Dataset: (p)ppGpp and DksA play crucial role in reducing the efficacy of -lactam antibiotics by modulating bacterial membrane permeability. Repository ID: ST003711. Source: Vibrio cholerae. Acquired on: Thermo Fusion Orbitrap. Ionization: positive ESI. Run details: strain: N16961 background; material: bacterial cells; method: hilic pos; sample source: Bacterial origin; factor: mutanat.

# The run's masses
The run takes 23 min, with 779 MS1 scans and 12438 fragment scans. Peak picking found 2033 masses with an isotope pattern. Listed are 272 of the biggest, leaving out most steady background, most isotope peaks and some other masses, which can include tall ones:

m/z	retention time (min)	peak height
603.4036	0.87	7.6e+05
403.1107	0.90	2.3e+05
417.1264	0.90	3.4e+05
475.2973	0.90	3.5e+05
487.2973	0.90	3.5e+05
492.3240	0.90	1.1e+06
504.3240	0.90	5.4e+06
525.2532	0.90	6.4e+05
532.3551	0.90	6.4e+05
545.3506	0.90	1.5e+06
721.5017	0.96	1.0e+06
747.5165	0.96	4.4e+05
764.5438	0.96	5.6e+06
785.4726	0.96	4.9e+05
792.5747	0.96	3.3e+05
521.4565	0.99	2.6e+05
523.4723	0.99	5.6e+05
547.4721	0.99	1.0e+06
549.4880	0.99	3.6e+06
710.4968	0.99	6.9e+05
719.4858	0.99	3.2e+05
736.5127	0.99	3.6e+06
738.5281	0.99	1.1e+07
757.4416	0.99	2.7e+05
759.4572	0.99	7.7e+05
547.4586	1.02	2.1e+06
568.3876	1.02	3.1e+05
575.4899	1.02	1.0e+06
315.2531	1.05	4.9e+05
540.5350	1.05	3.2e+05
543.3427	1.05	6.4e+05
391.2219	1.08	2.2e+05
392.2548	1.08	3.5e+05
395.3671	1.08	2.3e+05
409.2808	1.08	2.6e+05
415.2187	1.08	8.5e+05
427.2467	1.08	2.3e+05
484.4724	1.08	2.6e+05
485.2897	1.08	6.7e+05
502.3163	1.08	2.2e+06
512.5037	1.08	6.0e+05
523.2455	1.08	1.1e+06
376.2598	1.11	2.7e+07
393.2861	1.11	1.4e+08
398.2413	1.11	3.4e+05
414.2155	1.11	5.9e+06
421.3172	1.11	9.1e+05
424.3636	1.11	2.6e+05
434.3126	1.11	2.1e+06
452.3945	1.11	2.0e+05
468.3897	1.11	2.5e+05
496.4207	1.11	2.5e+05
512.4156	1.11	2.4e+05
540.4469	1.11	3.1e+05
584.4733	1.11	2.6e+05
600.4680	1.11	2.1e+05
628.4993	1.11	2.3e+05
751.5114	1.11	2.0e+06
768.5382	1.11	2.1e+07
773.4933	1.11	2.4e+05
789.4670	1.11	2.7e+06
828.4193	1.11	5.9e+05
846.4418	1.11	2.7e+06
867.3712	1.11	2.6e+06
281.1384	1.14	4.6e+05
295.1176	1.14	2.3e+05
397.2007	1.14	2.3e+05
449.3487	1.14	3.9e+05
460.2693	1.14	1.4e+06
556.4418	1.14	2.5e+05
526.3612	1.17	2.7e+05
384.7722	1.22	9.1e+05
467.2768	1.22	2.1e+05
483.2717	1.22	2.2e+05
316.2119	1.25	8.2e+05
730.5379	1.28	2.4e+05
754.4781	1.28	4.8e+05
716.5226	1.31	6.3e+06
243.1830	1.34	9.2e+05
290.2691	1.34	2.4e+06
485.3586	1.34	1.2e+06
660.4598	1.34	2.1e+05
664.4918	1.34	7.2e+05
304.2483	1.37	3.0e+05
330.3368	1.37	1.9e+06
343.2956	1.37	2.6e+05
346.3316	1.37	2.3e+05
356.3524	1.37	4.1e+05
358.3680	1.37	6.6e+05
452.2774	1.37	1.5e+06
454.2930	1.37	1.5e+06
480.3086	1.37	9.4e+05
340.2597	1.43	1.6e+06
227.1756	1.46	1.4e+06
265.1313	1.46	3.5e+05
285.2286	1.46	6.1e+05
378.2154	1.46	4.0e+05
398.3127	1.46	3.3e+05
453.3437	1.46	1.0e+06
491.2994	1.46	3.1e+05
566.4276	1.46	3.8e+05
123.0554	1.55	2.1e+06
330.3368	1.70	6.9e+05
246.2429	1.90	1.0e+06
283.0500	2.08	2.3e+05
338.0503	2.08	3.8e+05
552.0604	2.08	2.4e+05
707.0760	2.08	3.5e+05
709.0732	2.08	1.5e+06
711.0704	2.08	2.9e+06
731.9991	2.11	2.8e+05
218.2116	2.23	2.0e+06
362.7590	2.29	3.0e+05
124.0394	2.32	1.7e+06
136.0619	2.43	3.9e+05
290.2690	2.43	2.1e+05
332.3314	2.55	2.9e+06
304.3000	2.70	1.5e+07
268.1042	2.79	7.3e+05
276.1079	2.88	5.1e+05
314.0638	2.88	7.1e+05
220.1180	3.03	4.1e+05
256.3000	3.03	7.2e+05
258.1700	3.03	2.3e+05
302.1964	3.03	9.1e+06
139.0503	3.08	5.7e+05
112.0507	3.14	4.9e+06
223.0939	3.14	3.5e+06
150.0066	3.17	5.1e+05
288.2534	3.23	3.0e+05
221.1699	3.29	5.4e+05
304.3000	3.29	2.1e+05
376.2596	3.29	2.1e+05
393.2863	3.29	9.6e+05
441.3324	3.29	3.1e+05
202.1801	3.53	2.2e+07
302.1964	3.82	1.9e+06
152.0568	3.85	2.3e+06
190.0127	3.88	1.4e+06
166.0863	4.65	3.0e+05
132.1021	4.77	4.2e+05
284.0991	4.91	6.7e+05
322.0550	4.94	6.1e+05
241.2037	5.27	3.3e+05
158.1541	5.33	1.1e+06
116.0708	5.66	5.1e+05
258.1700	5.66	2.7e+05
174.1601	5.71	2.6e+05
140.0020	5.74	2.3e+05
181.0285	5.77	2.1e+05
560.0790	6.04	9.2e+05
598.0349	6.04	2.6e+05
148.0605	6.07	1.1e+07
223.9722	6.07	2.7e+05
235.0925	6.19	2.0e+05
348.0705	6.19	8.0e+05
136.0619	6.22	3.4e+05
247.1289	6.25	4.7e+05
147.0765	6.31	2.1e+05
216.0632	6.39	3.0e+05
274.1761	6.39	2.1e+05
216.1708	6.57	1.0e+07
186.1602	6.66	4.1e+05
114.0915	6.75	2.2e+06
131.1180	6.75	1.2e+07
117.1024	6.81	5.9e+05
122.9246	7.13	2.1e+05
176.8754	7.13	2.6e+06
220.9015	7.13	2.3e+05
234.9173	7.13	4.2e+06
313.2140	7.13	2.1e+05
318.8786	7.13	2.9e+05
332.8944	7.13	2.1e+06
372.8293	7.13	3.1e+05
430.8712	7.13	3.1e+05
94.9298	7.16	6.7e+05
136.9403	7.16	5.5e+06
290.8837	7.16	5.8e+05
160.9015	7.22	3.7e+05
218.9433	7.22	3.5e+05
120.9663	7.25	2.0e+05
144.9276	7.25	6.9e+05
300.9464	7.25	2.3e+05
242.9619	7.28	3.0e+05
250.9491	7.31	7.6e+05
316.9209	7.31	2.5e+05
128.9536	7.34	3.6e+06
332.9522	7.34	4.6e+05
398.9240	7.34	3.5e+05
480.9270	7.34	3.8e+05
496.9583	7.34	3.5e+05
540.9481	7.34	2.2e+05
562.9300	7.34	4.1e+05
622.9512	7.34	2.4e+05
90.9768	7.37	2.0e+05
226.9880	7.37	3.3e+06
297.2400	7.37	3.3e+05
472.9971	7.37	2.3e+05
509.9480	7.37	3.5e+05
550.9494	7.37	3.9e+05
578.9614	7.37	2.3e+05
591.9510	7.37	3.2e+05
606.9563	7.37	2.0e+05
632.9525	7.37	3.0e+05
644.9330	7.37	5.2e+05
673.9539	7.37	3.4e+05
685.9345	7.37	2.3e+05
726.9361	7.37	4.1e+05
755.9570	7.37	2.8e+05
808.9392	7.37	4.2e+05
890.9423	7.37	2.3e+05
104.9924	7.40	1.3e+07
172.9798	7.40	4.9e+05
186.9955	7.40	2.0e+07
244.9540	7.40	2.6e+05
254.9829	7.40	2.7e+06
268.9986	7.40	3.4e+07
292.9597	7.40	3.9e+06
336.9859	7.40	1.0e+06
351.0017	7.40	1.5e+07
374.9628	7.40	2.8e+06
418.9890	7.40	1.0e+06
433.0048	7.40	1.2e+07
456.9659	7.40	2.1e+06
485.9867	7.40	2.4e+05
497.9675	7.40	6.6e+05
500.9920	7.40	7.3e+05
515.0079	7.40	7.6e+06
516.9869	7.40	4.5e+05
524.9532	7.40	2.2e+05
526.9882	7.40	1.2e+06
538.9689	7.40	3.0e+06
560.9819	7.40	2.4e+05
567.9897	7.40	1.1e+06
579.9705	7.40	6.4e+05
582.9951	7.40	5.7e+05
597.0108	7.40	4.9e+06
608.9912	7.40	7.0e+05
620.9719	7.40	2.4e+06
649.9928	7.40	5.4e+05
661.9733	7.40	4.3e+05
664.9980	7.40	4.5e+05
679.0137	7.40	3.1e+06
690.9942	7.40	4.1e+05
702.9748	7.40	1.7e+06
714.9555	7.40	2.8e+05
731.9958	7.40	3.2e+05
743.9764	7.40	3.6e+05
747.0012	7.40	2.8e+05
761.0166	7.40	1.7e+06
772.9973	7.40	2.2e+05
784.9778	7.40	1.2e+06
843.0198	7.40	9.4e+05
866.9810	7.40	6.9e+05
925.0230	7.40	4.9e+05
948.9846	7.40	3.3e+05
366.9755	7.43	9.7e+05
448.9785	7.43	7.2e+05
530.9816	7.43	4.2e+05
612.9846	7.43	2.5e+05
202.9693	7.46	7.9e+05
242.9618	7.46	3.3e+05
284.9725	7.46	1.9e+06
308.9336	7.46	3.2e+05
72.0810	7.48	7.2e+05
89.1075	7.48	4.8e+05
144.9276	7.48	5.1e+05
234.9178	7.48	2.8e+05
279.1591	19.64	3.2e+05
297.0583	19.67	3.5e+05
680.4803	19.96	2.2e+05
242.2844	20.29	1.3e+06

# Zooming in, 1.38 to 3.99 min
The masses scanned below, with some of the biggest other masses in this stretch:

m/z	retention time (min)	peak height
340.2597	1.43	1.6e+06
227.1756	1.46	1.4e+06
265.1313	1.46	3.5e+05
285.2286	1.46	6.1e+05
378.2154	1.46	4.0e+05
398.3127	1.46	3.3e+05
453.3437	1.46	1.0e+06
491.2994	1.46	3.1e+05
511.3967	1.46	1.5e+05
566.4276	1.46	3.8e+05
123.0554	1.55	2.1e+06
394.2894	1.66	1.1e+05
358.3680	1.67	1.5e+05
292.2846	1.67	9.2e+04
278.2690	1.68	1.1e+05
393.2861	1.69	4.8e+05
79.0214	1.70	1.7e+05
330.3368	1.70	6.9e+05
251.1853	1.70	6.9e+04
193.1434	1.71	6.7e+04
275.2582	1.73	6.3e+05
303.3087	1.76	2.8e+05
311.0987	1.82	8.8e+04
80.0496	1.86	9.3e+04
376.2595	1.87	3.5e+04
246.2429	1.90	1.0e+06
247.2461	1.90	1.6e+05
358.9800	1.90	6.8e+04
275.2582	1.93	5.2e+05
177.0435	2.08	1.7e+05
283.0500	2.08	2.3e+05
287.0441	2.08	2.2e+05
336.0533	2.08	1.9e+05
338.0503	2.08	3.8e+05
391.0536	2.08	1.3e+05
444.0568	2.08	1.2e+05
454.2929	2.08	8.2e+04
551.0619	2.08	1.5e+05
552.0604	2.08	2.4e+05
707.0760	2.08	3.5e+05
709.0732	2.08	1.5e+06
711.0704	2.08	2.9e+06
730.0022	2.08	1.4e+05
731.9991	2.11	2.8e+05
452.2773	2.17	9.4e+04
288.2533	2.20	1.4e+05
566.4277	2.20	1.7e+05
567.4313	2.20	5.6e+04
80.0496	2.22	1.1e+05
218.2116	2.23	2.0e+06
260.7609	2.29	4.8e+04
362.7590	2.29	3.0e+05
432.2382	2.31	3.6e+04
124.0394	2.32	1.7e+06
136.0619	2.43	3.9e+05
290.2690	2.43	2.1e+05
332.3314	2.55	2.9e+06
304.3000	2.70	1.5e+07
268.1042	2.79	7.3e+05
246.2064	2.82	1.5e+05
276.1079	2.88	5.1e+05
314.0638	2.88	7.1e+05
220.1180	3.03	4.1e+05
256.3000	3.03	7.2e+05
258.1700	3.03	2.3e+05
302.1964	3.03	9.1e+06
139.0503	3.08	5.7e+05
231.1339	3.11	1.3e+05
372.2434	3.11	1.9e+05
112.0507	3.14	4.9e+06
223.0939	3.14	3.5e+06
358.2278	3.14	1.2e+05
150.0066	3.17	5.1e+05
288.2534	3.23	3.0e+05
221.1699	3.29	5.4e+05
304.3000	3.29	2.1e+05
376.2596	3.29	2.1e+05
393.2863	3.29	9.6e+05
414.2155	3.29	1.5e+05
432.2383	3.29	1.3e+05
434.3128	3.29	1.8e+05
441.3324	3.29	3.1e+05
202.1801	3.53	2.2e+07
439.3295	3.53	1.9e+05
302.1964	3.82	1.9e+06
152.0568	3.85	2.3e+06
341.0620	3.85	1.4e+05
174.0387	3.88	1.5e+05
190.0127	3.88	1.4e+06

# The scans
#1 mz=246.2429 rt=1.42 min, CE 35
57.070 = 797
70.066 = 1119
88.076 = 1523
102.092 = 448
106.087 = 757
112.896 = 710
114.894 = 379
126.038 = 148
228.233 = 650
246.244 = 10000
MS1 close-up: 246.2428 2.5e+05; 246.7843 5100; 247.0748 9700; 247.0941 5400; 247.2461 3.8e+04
The ion is C14H32NO2+.
Assigned peaks:
- 57.070 = C4H9+
- 228.233 = C14H30NO+ (loss of H2O)
- 246.244 = C14H32NO2+ (precursor)

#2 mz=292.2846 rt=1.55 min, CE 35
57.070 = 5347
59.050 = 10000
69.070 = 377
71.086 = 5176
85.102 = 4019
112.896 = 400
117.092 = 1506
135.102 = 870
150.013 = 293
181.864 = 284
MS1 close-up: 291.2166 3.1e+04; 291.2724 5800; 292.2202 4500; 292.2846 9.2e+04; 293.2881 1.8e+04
Ion C16H38NO3+, likely [M+NH4]+ of C16H34O3; structure open.
Assigned peaks:
- 57.070 = C4H9+
- 59.050 = C3H7O+
- 71.086 = C5H11+
- 85.102 = C6H13+
- 117.092 = C6H13O2+
- 135.102 = C6H15O3+

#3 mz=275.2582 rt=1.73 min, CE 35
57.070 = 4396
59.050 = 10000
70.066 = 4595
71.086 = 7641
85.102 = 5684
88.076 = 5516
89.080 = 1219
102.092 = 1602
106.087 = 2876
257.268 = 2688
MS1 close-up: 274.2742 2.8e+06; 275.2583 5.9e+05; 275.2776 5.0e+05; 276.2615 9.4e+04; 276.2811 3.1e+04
No annotation.

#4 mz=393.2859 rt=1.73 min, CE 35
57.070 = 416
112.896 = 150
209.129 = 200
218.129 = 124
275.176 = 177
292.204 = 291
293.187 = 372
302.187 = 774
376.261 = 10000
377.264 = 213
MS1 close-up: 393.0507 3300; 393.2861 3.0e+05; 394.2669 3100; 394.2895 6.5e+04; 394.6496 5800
Tentatively CC(C)(C)C(=O)Nc1cc(NC(=O)C(C)(C)C)cc(NC(=O)C(C)(C)C)c1 (C21H33N3O3, [M+NH4]+).
Candidates for C21H33N3O3 [M+NH4]+, with the chance of each:
- CC(C)(C)C(=O)Nc1cc(NC(=O)C(C)(C)C)cc(NC(=O)C(C)(C)C)c1: 0.66
- N-[3,5-bis(2-methylbutanoylamino)phenyl]-2-methylbutanamide, CCC(C)C(=O)Nc1cc(NC(=O)C(C)CC)cc(NC(=O)C(C)CC)c1: 0.05
- something else: 0.29
Assigned peaks:
- 57.070 = C4H9+
- 376.261 = C21H34N3O3+ (loss of NH3)

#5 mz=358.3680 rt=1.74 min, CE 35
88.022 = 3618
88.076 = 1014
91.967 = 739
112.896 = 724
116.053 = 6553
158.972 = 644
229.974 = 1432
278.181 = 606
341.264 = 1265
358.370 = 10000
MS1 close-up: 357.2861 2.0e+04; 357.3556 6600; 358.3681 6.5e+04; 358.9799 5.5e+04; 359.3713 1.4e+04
The ion is C22H48NO2+. A better scan would help confirm this. Some main peaks are unassigned, so the spectrum may be mixed.

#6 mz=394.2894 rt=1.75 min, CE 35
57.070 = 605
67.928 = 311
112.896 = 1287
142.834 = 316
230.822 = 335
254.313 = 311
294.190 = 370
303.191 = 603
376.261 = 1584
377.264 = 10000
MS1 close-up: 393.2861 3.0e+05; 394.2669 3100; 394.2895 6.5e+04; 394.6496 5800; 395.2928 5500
Ion formula probably C21H37N4O3+. What was isolated is the M+1 isotope of that ion.

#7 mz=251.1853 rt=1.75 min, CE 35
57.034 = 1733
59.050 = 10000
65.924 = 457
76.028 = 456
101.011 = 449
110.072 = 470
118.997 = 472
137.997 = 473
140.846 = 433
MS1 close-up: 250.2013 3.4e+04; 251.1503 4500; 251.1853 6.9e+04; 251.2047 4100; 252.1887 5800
Tentatively Tetrapropylene glycol, CC(O)COC(C)COC(C)COC(C)CO (C12H26O5, [M+H]+).
Candidates for C12H26O5 [M+H]+, with the chance of each:
- Tetrapropylene glycol, CC(O)COC(C)COC(C)COC(C)CO: 0.65
- something else: 0.35
Assigned peaks:
- 57.034 = C3H5O+
- 59.050 = C3H7O+

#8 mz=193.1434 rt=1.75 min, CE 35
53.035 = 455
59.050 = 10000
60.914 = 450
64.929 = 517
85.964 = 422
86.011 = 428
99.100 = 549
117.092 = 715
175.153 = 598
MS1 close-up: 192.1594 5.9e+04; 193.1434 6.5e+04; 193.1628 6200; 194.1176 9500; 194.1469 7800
The ion is C9H21O4+. A better scan would help confirm this.
Assigned peaks:
- 59.050 = C3H7O+
- 117.092 = C6H13O2+ (loss of C3H8O2)

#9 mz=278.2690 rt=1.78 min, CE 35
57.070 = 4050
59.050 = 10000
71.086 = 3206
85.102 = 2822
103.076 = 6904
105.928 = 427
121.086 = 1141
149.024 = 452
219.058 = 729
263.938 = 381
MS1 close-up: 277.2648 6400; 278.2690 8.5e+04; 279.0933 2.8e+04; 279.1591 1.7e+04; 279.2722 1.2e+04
Tentatively 1-[2-(2-methoxyethoxy)ethoxy]decane, CCCCCCCCCCOCCOCCOC or a related isomer (C15H32O3, [M+NH4]+). Class: Organooxygen compounds.
Assigned peaks:
- 57.070 = C4H9+
- 59.050 = C3H7O+
- 71.086 = C5H11+
- 85.102 = C6H13+
- 103.076 = C5H11O2+
- 121.086 = C5H13O3+

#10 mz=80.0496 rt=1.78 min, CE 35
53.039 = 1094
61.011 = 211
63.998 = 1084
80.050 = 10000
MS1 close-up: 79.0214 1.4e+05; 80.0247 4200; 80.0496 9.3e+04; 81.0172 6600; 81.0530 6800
Ion formula probably C5H6N+. Possibly formed in the source.

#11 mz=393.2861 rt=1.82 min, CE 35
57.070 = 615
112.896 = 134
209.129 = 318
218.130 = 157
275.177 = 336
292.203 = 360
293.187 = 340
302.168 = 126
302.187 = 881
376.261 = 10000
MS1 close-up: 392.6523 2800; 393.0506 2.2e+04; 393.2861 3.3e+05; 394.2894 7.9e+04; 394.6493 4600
Tentatively CC(C)(C)C(=O)Nc1cc(NC(=O)C(C)(C)C)cc(NC(=O)C(C)(C)C)c1 or a related isomer (C21H33N3O3, [M+NH4]+).
Candidates for C21H33N3O3 [M+NH4]+, with the chance of each:
- CC(C)(C)C(=O)Nc1cc(NC(=O)C(C)(C)C)cc(NC(=O)C(C)(C)C)c1: 0.36
- something else: 0.64
Assigned peaks:
- 57.070 = C4H9+
- 376.261 = C21H34N3O3+ (loss of NH3)

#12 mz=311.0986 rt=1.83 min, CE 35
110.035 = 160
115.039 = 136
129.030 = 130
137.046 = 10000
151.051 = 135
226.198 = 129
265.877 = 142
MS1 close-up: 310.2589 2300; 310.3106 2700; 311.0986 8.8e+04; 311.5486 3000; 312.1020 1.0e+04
Ion formula probably C12H15N4O6+.
Candidates for C12H14N4O6 [M+H]+, with the chance of each:
- CC(=O)OCC1OC(n2cnc3c(=O)[nH]cnc32)C(O)C1O: 0.08
- O=C(O)CCC1OC(n2cnc3c(=O)[nH]cnc32)C(O)C1O: 0.06
- something else: 0.86
Assigned peaks:
- 137.046 = C5H5N4O+

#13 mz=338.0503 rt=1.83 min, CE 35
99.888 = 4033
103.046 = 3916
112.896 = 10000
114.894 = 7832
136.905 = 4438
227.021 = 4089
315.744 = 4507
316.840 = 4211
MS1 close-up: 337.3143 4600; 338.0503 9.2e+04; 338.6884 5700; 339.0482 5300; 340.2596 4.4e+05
Reads as inorganic or metal-containing ion.

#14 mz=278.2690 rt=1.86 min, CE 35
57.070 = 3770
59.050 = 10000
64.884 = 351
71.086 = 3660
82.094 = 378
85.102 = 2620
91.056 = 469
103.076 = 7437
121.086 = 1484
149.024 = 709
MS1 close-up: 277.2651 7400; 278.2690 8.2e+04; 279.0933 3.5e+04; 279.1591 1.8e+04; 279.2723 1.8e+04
Tentatively 1-[2-(2-methoxyethoxy)ethoxy]decane, CCCCCCCCCCOCCOCCOC or a related isomer (C15H32O3, [M+NH4]+). Class: Organooxygen compounds.
Assigned peaks:
- 57.070 = C4H9+
- 59.050 = C3H7O+
- 71.086 = C5H11+
- 85.102 = C6H13+
- 103.076 = C5H11O2+
- 121.086 = C5H13O3+

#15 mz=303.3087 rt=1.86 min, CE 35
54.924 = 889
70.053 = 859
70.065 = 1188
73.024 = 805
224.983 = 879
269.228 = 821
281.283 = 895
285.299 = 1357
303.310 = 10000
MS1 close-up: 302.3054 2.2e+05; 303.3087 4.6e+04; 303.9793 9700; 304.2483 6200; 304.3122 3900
The ion is C18H40NO2+. What was isolated is the M+1 isotope of that ion.

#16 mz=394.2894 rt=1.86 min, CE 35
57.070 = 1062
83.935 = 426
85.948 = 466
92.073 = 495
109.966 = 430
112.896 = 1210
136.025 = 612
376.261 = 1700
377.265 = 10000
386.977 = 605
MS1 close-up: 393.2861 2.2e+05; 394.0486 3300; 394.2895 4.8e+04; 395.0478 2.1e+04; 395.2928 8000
Ion formula probably C21H37N4O3+. What was isolated is the M+1 isotope of that ion.

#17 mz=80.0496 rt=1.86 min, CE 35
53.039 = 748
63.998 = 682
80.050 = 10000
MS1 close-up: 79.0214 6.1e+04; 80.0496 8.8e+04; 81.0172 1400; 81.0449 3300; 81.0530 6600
Ion formula probably C5H6N+. Possibly formed in the source.
Assigned peaks:
- 53.039 = C4H5+ (loss of HCN)
- 80.050 = C5H6N+ (precursor)

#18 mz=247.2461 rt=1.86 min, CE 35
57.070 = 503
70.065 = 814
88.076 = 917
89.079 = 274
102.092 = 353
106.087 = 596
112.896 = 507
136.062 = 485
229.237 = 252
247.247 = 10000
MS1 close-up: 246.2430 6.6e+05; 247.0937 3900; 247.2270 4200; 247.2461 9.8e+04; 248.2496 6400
Ion formula probably C14H32NO2+. What was isolated is the M+1 isotope of that ion.

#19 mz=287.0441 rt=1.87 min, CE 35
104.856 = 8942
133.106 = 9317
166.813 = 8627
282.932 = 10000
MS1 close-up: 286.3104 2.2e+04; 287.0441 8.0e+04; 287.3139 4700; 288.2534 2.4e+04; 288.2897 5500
Reads as inorganic or metal-containing ion.

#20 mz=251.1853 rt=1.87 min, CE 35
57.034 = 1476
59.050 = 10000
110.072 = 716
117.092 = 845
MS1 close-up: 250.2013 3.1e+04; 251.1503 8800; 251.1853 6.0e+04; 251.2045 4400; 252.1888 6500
Tentatively Tetrapropylene glycol, CC(O)COC(C)COC(C)COC(C)CO or a related isomer (C12H26O5, [M+H]+).
Candidates for C12H26O5 [M+H]+, with the chance of each:
- Tetrapropylene glycol, CC(O)COC(C)COC(C)COC(C)CO: 0.38
- CC(O)COCC(C)OC(C)COCC(C)O: 0.07
- 1-[2-[2-(2-hydroxypropoxy)propoxy]propoxy]propan-2-ol, CC(O)COCC(C)OCC(C)OCC(C)O: 0.06
- 3-[3-[3-(3-hydroxypropoxy)propoxy]propoxy]propan-1-ol, OCCCOCCCOCCCOCCCO: 0.04
- something else: 0.45
Assigned peaks:
- 57.034 = C3H5O+
- 59.050 = C3H7O+
- 117.092 = C6H13O2+

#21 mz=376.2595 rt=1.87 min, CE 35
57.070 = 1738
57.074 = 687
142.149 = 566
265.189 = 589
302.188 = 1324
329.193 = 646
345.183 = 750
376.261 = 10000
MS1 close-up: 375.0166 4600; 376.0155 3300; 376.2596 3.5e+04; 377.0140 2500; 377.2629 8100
The ion is C21H34N3O3+. A better scan would help confirm this.

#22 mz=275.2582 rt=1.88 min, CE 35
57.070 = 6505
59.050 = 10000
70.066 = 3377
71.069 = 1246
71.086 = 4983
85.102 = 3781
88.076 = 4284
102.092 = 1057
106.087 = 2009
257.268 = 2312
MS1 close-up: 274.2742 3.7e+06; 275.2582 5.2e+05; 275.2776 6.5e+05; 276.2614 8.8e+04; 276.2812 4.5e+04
Not annotated. The spectrum may be mixed.

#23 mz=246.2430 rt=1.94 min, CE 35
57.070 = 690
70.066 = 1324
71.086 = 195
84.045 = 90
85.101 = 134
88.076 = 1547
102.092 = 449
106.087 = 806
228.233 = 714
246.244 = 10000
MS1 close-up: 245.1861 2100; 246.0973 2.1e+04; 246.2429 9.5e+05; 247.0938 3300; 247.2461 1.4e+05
The ion is C14H32NO2+.
Assigned peaks:
- 57.070 = C4H9+
- 71.086 = C5H11+
- 85.101 = C6H13+
- 228.233 = C14H30NO+ (loss of H2O)
- 246.244 = C14H32NO2+ (precursor)

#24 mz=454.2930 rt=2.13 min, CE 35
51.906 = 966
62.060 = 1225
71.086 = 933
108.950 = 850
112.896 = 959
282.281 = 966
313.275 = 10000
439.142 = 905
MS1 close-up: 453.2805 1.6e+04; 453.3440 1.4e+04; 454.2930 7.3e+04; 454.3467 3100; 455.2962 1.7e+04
Fragments are those of a lysophosphatidylethanolamine. Mass fits LPE 16:0, C21H44NO7P, as [M+H]+.
Assigned peaks:
- 62.060 = C2H8NO+
- 71.086 = C5H11+
- 282.281 = C18H36NO+
- 313.275 = C19H37O3+

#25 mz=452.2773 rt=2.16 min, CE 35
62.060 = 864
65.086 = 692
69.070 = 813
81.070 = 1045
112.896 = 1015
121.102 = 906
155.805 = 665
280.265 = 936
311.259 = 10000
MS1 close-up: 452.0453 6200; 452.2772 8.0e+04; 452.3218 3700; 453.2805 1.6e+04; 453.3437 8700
Level 3: LPE 16:1 | C21H42NO7P | [M+H]+.
Assigned peaks:
- 62.060 = C2H8NO+
- 69.070 = C5H9+
- 81.070 = C6H9+
- 121.102 = C9H13+
- 280.265 = C18H34NO+
- 311.259 = C19H35O3+

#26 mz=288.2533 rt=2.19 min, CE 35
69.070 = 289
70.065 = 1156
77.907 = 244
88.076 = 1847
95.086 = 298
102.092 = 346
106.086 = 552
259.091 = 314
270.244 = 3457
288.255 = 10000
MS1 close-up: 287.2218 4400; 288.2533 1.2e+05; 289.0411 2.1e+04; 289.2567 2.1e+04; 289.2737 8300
The ion is C16H34NO3+.
Assigned peaks:
- 69.070 = C5H9+
- 70.065 = C4H8N+
- 88.076 = C4H10NO+
- 95.086 = C7H11+
- 102.092 = C5H12NO+
- 106.086 = C4H12NO2+
- 270.244 = C16H32NO2+ (loss of H2O)
- 288.255 = C16H34NO3+ (precursor)

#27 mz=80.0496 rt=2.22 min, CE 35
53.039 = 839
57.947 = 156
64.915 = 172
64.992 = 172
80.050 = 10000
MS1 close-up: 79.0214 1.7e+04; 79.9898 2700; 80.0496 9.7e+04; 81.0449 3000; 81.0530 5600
The ion is C5H6N+. Possibly formed in the source.
Assigned peaks:
- 53.039 = C4H5+ (loss of HCN)
- 80.050 = C5H6N+ (precursor)

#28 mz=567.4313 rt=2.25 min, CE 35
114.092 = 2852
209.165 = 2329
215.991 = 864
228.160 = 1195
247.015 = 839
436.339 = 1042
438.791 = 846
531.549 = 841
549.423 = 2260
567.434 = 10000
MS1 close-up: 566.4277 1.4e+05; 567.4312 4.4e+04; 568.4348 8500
Ion formula probably C30H56N5O5+. What was isolated is the M+1 isotope of that ion.

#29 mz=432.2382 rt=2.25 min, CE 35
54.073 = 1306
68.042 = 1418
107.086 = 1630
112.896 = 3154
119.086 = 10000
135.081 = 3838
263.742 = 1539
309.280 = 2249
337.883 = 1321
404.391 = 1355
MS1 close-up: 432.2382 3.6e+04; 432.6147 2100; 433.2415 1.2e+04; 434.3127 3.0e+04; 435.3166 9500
Ion formula probably C24H34NO6+. This ion alone may not settle the call. Some main peaks are unassigned, so the spectrum may be mixed.

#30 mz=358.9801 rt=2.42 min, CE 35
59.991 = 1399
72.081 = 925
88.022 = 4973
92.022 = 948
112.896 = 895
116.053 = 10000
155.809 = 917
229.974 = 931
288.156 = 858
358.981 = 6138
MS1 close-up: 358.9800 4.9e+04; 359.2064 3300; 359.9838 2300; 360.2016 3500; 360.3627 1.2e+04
Reads as aluminium adduct ion (AlC15H8O7S+).

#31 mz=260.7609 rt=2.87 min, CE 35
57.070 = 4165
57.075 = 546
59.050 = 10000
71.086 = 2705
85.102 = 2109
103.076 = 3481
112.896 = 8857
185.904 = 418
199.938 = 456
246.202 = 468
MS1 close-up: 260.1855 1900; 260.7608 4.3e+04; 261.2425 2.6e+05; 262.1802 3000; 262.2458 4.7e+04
No confident match or formula. The spectrum may be mixed.

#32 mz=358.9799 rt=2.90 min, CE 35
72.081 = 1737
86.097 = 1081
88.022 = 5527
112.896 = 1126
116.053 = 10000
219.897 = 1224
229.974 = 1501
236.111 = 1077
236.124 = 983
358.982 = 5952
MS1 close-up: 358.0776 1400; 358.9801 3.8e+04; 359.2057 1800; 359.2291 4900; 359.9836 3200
Not annotated.

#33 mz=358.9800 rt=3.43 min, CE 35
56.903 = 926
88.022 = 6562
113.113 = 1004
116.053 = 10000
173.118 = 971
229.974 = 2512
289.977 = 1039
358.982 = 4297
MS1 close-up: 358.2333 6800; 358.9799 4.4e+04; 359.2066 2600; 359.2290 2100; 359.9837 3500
Reads as aluminium adduct ion (AlC15H8O7S+).

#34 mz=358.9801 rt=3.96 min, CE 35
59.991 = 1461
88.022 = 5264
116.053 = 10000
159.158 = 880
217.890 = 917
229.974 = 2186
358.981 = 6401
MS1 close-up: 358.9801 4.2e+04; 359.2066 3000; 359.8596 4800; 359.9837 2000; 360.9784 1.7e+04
Reads as aluminium adduct ion (AlC15H8O7S+).

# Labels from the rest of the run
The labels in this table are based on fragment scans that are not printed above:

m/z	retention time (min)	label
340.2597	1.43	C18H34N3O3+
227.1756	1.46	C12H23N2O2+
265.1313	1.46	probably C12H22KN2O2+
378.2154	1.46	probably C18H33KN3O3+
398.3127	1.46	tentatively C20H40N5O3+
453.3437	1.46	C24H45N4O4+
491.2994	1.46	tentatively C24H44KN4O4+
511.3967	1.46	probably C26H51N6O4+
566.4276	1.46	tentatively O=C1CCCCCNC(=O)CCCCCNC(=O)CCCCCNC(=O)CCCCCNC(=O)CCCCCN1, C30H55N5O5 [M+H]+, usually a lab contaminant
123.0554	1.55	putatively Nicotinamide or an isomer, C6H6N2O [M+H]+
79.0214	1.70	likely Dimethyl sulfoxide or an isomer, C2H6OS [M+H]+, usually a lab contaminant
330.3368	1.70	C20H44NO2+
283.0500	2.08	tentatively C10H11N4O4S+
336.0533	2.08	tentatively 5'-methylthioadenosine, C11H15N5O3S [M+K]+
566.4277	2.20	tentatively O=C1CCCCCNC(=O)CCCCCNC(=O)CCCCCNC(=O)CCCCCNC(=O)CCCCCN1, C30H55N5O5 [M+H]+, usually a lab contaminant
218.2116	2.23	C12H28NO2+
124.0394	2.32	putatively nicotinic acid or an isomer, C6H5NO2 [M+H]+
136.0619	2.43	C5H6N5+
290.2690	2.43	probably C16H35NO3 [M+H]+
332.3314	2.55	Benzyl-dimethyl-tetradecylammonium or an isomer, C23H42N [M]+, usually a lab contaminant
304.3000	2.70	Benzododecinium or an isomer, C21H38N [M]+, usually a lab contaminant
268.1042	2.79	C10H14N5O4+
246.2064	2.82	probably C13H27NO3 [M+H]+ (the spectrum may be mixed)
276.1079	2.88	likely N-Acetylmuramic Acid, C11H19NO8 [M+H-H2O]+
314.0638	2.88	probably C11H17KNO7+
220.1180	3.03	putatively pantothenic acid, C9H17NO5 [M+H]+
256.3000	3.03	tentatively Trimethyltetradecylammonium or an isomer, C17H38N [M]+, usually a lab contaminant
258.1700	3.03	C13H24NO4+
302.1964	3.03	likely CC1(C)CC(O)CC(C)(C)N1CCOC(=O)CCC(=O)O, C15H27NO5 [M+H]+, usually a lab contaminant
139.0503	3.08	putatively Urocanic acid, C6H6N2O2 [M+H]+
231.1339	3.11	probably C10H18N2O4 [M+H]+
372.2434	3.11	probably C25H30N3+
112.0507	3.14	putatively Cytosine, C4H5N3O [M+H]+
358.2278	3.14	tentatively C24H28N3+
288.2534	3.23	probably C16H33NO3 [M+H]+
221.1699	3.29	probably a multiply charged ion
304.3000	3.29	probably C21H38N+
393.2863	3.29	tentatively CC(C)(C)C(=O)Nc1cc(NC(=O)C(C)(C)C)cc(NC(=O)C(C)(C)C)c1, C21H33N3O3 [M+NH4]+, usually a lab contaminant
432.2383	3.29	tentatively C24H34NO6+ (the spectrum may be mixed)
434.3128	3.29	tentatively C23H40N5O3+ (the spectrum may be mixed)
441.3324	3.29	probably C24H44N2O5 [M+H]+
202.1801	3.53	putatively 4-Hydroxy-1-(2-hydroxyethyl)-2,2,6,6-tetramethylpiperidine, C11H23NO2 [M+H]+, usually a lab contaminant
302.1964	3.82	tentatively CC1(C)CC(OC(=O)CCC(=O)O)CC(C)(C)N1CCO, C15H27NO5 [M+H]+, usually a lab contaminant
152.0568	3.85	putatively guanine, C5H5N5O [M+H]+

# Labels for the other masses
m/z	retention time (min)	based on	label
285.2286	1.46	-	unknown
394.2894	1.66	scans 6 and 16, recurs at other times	perhaps an isotope peak of C21H37N4O3+ (perhaps background, or a peak's tail)
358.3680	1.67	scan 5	probably C22H48NO2+ (the spectrum may be mixed)
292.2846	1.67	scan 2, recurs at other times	probably C16H34O3 [M+NH4]+ (perhaps background, or a peak's tail)
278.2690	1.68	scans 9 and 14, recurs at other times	tentatively 1-[2-(2-methoxyethoxy)ethoxy]decane or an isomer, C15H32O3 [M+NH4]+, usually a lab contaminant (perhaps background, or a peak's tail)
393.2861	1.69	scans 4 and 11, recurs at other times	tentatively CC(C)(C)C(=O)Nc1cc(NC(=O)C(C)(C)C)cc(NC(=O)C(C)(C)C)c1, C21H33N3O3 [M+NH4]+, usually a lab contaminant (perhaps background, or a peak's tail)
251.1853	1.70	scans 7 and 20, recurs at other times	tentatively Tetrapropylene glycol, C12H26O5 [M+H]+, usually a lab contaminant (perhaps background, or a peak's tail)
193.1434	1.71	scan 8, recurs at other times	probably C9H21O4+ (perhaps background, or a peak's tail)
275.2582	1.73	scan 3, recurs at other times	unknown (perhaps background, or a peak's tail)
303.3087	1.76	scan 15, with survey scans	probably an isotope peak of 302.3056
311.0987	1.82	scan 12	tentatively C12H15N4O6+
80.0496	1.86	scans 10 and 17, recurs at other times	tentatively C5H6N+ (perhaps background, or a peak's tail)
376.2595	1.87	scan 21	probably C21H34N3O3+
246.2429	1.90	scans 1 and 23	C14H32NO2+
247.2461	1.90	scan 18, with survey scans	probably an isotope peak of 246.2429
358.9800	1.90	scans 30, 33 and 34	probably an aluminium adduct ion
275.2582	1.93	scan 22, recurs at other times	unknown (perhaps background, or a peak's tail)
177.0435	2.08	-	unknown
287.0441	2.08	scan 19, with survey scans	probably an isotope peak of 285.0471
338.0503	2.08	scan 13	probably an inorganic or metal-containing ion
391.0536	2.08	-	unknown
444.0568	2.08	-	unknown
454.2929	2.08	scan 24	LPE 16:0, C21H44NO7P [M+H]+
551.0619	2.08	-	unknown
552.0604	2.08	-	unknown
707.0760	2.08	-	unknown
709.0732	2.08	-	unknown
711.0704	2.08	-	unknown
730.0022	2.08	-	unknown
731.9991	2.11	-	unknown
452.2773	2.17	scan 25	LPE 16:1, C21H42NO7P [M+H]+
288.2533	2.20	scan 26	C16H34NO3+
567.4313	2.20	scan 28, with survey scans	probably an isotope peak of 566.4277
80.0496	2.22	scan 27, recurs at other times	C5H6N+ (perhaps background, or a peak's tail)
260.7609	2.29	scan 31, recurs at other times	unknown (perhaps background, or a peak's tail)
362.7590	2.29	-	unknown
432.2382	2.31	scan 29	tentatively C24H34NO6+ (the spectrum may be mixed)
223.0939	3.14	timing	probably [2M+H]+ of the molecule that gives 112.0507 (putatively Cytosine)
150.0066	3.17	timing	probably [M+K]+ of the molecule that gives 112.0507 (putatively Cytosine)
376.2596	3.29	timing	probably [M+H]+ of the molecule that gives 393.2863 (C21H33N3O3), usually a lab contaminant
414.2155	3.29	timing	probably [M+K]+ of the molecule that gives 393.2863 (C21H33N3O3), usually a lab contaminant
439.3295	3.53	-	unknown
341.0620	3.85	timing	probably [2M+K]+ of the molecule that gives 152.0568 (putatively guanine)
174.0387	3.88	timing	probably [M+Na]+ of the molecule that gives 152.0568 (putatively guanine)
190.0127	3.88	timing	probably [M+K]+ of the molecule that gives 152.0568 (putatively guanine)

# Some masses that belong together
- At 3.14 min, 3 masses probably come from one molecule, putatively Cytosine (C4H5N3O): 112.0507 [M+H]+, 150.0066 [M+K]+ and 223.0939 [2M+H]+.
- At 3.29 min, 3 masses probably come from one molecule, tentatively CC(C)(C)C(=O)Nc1cc(NC(=O)C(C)(C)C)cc(NC(=O)C(C)(C)C)c1 (C21H33N3O3), usually a lab contaminant: 393.2863 [M+NH4]+, 376.2596 [M+H]+ and 414.2155 [M+K]+.
- At 3.85 min, 4 masses probably come from one molecule, putatively guanine (C5H5N5O): 152.0568 [M+H]+, 174.0387 [M+Na]+, 190.0127 [M+K]+ and 341.0620 [2M+K]+.